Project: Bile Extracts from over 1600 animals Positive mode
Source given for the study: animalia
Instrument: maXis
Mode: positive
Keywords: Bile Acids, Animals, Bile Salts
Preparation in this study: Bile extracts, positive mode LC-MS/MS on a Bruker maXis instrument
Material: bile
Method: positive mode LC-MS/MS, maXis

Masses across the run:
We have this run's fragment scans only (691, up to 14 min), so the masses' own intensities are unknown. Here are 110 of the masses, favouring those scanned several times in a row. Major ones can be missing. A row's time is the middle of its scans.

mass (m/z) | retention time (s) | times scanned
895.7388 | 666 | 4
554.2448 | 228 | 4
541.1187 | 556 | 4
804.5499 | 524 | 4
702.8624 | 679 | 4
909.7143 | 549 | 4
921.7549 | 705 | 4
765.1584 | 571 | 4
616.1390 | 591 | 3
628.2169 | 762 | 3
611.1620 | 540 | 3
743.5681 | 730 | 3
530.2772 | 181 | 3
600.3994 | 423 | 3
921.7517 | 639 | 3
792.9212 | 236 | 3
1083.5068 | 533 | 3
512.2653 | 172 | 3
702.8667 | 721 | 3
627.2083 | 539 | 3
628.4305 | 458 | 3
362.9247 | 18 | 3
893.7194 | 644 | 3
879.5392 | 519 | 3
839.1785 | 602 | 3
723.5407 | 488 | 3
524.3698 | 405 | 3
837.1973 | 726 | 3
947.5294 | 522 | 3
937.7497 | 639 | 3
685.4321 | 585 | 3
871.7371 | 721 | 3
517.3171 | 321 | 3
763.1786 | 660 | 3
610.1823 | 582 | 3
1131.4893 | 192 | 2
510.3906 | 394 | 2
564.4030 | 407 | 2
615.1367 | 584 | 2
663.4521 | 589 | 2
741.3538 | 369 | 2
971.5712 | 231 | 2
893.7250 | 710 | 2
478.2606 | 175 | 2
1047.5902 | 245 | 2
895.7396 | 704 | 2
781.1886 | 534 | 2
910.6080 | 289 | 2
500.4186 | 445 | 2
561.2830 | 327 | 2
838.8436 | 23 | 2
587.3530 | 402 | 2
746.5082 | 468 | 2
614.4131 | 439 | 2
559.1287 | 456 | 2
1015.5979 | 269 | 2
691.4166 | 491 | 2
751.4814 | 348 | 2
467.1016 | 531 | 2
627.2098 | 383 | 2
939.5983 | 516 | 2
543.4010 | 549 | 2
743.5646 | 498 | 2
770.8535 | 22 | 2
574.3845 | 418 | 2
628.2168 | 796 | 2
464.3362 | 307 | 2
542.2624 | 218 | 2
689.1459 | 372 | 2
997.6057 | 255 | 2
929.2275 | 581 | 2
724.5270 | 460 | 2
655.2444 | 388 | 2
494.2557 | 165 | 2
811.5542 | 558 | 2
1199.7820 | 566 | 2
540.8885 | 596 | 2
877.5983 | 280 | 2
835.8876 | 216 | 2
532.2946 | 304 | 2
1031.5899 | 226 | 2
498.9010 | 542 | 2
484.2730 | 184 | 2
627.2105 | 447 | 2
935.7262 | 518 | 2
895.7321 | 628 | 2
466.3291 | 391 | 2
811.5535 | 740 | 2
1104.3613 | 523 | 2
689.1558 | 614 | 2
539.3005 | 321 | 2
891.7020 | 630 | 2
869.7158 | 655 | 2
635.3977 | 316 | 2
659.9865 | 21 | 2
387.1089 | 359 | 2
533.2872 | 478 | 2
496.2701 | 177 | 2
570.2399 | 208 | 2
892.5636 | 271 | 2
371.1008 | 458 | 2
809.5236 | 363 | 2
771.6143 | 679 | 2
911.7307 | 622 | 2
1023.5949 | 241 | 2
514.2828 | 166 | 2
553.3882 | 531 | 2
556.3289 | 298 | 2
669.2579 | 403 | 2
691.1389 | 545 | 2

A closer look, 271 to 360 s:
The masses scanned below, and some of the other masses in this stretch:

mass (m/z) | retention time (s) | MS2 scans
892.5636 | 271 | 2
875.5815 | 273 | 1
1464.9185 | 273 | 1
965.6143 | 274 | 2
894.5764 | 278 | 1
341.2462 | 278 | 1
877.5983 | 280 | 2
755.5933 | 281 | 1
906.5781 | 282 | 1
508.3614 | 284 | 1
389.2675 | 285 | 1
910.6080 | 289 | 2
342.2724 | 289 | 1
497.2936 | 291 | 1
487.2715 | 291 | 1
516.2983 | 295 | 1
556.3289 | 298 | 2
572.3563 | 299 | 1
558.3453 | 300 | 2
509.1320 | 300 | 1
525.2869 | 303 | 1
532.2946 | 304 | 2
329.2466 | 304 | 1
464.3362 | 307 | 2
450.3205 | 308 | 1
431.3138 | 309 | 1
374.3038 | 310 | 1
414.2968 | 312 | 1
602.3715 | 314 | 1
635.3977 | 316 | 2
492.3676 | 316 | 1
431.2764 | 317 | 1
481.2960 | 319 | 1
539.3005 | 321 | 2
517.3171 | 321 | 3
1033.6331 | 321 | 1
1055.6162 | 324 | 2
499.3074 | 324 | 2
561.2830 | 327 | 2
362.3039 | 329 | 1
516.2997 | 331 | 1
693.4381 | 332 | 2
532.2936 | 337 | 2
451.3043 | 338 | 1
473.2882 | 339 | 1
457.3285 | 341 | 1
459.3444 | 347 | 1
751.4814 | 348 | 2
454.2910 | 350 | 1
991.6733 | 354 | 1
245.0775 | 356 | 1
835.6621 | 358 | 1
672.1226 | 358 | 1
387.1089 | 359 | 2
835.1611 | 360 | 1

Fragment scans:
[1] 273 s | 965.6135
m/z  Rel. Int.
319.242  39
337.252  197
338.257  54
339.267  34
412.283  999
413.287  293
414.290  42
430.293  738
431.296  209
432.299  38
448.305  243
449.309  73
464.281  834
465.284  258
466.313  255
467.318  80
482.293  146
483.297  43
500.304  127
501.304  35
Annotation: Likely formula C27H46O5S ([2M+H]+, ion C54H93O10S2+). This ion alone may not settle the call.

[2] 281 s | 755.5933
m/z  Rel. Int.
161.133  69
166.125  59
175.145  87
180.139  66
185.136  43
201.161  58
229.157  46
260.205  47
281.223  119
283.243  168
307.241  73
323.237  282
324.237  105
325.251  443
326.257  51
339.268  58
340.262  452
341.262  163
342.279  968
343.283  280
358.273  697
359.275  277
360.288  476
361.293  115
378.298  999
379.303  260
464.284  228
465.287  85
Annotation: Composition C46H79N2O6+; not identified further. Likely class: Steroids and steroid derivatives.

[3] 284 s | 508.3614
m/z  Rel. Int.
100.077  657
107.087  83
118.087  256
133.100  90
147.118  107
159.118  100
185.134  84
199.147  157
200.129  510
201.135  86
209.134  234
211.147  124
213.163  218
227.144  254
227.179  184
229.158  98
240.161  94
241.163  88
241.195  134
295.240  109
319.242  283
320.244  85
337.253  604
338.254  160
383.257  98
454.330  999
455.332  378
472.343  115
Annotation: [M+H]+ of C29H49NO6: Val-CA, CC(C)C(NC(=O)CCC(C)C1CCC2C3C(O)CC4CC(O)CCC4(C)C3CC(O)C12C)C(=O)O, or an isomer much like it. Likely class: Steroids and steroid derivatives.

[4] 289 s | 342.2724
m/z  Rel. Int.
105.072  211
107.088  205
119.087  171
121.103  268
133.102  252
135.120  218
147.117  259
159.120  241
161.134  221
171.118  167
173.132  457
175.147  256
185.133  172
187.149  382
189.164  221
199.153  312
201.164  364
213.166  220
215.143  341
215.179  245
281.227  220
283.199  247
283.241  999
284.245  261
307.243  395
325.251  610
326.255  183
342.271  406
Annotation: Precursor loses C3H9N to 283.199. No confident formula. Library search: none.

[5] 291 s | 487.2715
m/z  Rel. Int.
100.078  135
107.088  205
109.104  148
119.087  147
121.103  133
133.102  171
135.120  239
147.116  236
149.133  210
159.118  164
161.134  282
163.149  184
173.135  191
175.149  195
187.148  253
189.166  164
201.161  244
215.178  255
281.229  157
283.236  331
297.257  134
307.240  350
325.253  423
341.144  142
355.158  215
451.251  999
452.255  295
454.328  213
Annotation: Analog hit: a known compound | CC(CC(=O)NCCS(=O)(=O)O)C1CCC2C3C(O)CC4CC(O)CCC4(C)C3CCC12C | [M+H]+ | delta +0.9840 | +O -HN. 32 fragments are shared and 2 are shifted. Ion C25H43O7S+, neutral C25H42O7S. The scaffold is a hypothesis.

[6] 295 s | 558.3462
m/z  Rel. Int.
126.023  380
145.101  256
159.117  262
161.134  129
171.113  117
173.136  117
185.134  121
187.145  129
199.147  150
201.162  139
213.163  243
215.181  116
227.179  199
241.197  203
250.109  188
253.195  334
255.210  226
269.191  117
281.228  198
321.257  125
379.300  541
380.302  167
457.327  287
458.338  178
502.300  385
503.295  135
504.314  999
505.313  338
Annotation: Level 3: related to the [M+H]+ ion of a known compound, CC(CCC(O)C(C)C(=O)NCCS(=O)(=O)O)C1CCC2C3C(O)CC4CC(O)CCC4(C)C3CC(O)C12C, with -O (-15.9949 Da). 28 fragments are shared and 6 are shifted. That gives C29H51NO7S ([M+H]+). The formula is firmer than the structure.

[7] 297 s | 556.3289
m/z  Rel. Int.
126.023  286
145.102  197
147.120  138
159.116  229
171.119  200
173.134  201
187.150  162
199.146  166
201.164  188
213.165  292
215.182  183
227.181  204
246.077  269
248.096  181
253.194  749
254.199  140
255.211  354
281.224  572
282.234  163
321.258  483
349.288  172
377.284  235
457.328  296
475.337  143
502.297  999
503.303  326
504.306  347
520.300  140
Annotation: Composition C29H50NO7S+; not identified further. Likely class: Steroids and steroid derivatives.

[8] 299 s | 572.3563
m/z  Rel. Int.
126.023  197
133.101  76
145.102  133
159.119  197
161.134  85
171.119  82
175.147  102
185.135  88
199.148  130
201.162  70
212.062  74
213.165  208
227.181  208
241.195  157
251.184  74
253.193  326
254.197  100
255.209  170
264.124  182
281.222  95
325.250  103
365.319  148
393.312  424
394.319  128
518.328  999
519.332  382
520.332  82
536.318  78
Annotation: Precursor loses 3 H2O to 518.328. Likely formula C30H53NO7S ([M+H]+, ion C30H54NO7S+). Likely class: Steroids and steroid derivatives.
Ranked candidates for C30H53NO7S [M+H]+:
  0.11 CC(CCC(C)C1CCC2C3C(O)CC4CC(O)CCC4(C)C3CC(O)C12C)C(C)C(=O)NCCS(=O)(=O)O (in silico)
  0.03 CC(C)C(CCC(C)C1CCC2C3C(O)CC4CC(O)CCC4(C)C3CC(O)C12C)C(=O)NCCS(=O)(=O)O (in silico)
  0.86 not listed

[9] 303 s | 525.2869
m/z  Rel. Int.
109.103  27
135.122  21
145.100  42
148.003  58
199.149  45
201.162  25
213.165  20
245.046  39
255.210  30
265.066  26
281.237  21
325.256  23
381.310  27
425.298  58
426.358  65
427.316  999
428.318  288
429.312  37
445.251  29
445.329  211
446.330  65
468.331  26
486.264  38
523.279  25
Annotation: Likely formula C26H46O7S ([M+Na]+, ion C26H46NaO7S+). Likely class: Steroids and steroid derivatives.

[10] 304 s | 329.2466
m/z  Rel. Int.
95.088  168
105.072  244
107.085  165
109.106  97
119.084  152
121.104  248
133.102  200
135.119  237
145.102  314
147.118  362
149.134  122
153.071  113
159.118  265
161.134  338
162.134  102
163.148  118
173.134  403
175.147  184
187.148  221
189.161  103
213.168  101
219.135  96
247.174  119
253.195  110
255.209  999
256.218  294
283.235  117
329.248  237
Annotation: Composition C22H33O2+; not identified further. Likely class: Steroids and steroid derivatives.

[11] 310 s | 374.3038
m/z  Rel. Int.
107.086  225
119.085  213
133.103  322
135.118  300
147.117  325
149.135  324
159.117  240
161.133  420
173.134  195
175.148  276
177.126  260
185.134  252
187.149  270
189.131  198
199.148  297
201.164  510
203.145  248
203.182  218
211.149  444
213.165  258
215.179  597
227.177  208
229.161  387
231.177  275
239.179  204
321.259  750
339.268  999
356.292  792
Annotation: Level 3: related to the [M+H-H2O]+ ion of glycodeoxycholic acid, CC(CCC(=O)NCC(=O)O)C1CCC2C3CCC4CC(O)CCC4(C)C3CC(O)C12C, with -C2H2O2 (-58.0055 Da). (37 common, 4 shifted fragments) Ion formula C24H40NO2+.

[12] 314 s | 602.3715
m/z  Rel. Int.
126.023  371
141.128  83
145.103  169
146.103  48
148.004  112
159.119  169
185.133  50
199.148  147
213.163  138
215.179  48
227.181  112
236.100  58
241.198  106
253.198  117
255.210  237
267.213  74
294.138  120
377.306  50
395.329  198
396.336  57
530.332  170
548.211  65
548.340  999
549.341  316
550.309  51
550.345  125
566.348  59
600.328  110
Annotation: Precursor loses 3 H2O to 548.340. Fragments with one fitting formula: 141.128 C9H17O+. No confident formula. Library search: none.

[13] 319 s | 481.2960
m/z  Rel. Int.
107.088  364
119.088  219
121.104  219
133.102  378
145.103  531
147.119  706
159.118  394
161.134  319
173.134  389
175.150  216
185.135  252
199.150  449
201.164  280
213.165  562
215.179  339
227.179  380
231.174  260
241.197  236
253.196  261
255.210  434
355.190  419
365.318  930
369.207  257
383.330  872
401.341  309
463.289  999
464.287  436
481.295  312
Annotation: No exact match. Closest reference: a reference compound, CC(CCCC(C)(O)COS(=O)(=O)O)C1CCC2C3C(O)CC4CC(O)CCC4(C)C3CC(O)C12C ([M+H-2H2O]+ 497.2931), shifted by -15.9949 (-O). 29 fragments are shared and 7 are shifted. That gives C27H45O5S+. The link is tentative.

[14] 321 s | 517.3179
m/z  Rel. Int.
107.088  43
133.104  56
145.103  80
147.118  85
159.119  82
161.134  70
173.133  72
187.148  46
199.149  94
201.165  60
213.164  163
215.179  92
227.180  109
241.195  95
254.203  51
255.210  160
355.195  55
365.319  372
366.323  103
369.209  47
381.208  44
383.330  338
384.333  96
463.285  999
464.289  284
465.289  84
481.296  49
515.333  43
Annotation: Level 3: related to the [M+H]+ ion of 5beta-Cholestane-3alpha,7alpha,12alpha,26-tetrol, CC(CO)CCCC(C)C1CCC2C3C(O)CC4CC(O)CCC4(C)C3CC(O)C12C, with +O3S (+79.9568 Da). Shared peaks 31, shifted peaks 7. Formula C27H48O7S, [M+H]+. Treat the relationship as a lead only.

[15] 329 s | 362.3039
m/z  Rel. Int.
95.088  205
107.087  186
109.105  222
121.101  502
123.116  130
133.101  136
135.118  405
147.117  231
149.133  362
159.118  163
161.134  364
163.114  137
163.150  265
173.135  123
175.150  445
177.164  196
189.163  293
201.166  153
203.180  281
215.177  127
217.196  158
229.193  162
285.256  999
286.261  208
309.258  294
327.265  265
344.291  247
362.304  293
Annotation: Composition C23H40NO2+; not identified further. Likely class: Steroids and steroid derivatives.

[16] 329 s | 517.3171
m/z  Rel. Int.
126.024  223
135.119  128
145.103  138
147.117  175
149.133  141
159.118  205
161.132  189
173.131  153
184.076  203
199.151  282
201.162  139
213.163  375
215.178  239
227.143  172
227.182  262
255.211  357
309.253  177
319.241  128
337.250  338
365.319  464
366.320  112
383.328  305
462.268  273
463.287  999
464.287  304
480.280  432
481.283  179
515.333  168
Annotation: Likely formula C27H48O7S ([M+H]+, ion C27H49O7S+).
Ranked candidates for C27H48O7S [M+H]+:
  0.07 CC(CCCC(C)C1CCC2C3C(O)CC4CC(O)CCC4(C)C3CC(O)C12C)COS(=O)(=O)O (in silico)
  0.03 CC(C)C(CCC(C)C1CCC2C3C(O)CC4CC(O)CCC4(C)C3CC(O)C12C)OS(=O)(=O)O (in silico)
  0.90 not listed

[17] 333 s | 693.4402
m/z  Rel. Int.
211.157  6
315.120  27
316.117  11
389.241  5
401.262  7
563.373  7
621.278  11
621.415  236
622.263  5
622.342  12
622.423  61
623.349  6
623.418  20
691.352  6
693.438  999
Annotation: Best ion formula, uncertain: C33H66NaO13+.
Ranked candidates for C33H66O13 [M+Na]+:
  0.49 CC(O)COC(C)COC(C)COC(C)COC(C)COC(C)COC(C)COC(C)COC(C)COC(C)COCCC(=O)O
  0.51 not listed

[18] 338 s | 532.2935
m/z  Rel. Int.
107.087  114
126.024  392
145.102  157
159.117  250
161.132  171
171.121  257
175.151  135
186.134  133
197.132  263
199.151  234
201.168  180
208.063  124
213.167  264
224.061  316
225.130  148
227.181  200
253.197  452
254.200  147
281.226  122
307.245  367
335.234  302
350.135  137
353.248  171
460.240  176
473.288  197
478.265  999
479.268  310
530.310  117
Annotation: Precursor loses 3 H2O to 478.265. Likely formula C26H45NO8S ([M+H]+, ion C26H46NO8S+). Likely class: Steroids and steroid derivatives.
Ranked candidates for C26H45NO8S [M+H]+:
  0.45 CC(CC(O)C(=O)NCCS(=O)(=O)O)C1CCC2C3C(O)CC4CC(O)CCC4(C)C3CC(O)C12C
  0.07 CC(CC(O)C(=O)NCCS(=O)(=O)O)C1CC(O)C2C3C(O)CC4CC(O)CCC4(C)C3CCC12C
  0.48 not listed

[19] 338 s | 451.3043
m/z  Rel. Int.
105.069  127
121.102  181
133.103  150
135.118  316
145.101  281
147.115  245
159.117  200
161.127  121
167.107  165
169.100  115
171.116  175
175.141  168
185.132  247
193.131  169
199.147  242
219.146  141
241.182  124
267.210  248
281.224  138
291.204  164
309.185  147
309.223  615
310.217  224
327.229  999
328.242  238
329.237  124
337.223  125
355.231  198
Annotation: Fragments with one fitting formula: 159.117 C12H15+, 145.101 C11H13+, 135.118 C10H15+, 121.102 C9H13+. No confident formula. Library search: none.

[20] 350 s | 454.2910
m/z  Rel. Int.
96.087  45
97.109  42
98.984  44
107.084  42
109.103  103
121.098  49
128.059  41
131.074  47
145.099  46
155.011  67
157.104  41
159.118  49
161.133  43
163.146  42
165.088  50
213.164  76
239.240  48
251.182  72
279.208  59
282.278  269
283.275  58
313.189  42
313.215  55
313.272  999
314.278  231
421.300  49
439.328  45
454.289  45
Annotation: Level 3: LPE 16:0 | C21H44NO7P | [M+H]+. The spectrum gives chain length, not branching or attachment site.

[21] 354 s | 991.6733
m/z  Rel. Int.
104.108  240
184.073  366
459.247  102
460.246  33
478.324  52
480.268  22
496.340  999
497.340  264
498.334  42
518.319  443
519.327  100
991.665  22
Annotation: Composition C48H101N2O14P2+; not identified further. Likely class: Glycerophospholipids.

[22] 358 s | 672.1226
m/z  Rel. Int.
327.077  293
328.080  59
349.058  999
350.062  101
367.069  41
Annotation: Ranked ion formulas (unconfirmed): C30H26NO17+ 0.15. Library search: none.

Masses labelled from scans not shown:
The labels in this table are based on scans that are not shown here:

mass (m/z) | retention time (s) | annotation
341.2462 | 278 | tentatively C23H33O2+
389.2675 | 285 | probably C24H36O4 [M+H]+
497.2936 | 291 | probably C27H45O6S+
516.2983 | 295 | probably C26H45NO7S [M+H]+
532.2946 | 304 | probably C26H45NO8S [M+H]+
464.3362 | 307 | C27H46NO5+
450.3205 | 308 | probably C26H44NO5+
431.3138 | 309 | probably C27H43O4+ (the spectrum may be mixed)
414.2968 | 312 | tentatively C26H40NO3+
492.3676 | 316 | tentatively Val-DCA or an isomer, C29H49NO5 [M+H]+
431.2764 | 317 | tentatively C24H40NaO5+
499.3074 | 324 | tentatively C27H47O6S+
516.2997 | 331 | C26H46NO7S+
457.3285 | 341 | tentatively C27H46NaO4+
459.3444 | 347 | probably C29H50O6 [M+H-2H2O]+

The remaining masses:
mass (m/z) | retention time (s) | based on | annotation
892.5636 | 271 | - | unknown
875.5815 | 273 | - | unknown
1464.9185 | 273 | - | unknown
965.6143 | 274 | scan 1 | probably C27H46O5S [2M+H]+
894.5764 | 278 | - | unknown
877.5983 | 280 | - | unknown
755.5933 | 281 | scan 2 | C46H79N2O6+
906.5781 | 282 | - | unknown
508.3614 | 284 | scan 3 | Val-CA or an isomer, C29H49NO6 [M+H]+
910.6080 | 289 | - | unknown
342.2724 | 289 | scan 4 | unknown
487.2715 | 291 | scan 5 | probably C25H42O7S [M+H]+
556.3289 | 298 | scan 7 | C29H50NO7S+
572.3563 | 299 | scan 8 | probably C30H53NO7S [M+H]+
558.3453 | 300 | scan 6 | probably C29H51NO7S [M+H]+
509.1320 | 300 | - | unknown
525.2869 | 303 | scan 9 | probably C26H46O7S [M+Na]+
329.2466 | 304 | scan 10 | C22H33O2+
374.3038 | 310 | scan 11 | C24H40NO2+
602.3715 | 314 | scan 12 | unknown
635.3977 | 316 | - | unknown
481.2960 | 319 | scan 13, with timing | probably [M+H-2H2O]+ of the molecule that gives 517.3171 (C27H48O7S)
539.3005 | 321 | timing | probably [M+Na]+ of the molecule that gives 517.3171 (C27H48O7S)
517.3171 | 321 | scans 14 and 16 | probably C27H48O7S [M+H]+
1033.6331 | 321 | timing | probably [2M+H]+ of the molecule that gives 517.3171 (C27H48O7S)
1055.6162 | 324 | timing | probably [2M+Na]+ of the molecule that gives 517.3171 (C27H48O7S)
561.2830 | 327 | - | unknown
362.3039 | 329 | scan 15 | C23H40NO2+
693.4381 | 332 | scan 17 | tentatively C33H66NaO13+
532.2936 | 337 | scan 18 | probably C26H45NO8S [M+H]+
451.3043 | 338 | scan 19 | unknown
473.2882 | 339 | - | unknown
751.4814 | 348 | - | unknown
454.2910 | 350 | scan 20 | LPE 16:0, C21H44NO7P [M+H]+
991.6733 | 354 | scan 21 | C48H101N2O14P2+
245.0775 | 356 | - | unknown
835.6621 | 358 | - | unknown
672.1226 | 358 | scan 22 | unknown
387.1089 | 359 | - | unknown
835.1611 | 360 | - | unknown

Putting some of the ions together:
- At 321 s, 5 masses probably come from one molecule, C27H48O7S: 517.3171 [M+H]+, 539.3005 [M+Na]+, 481.2960 [M+H-2H2O]+, 1033.6331 [2M+H]+ and 1055.6162 [2M+Na]+.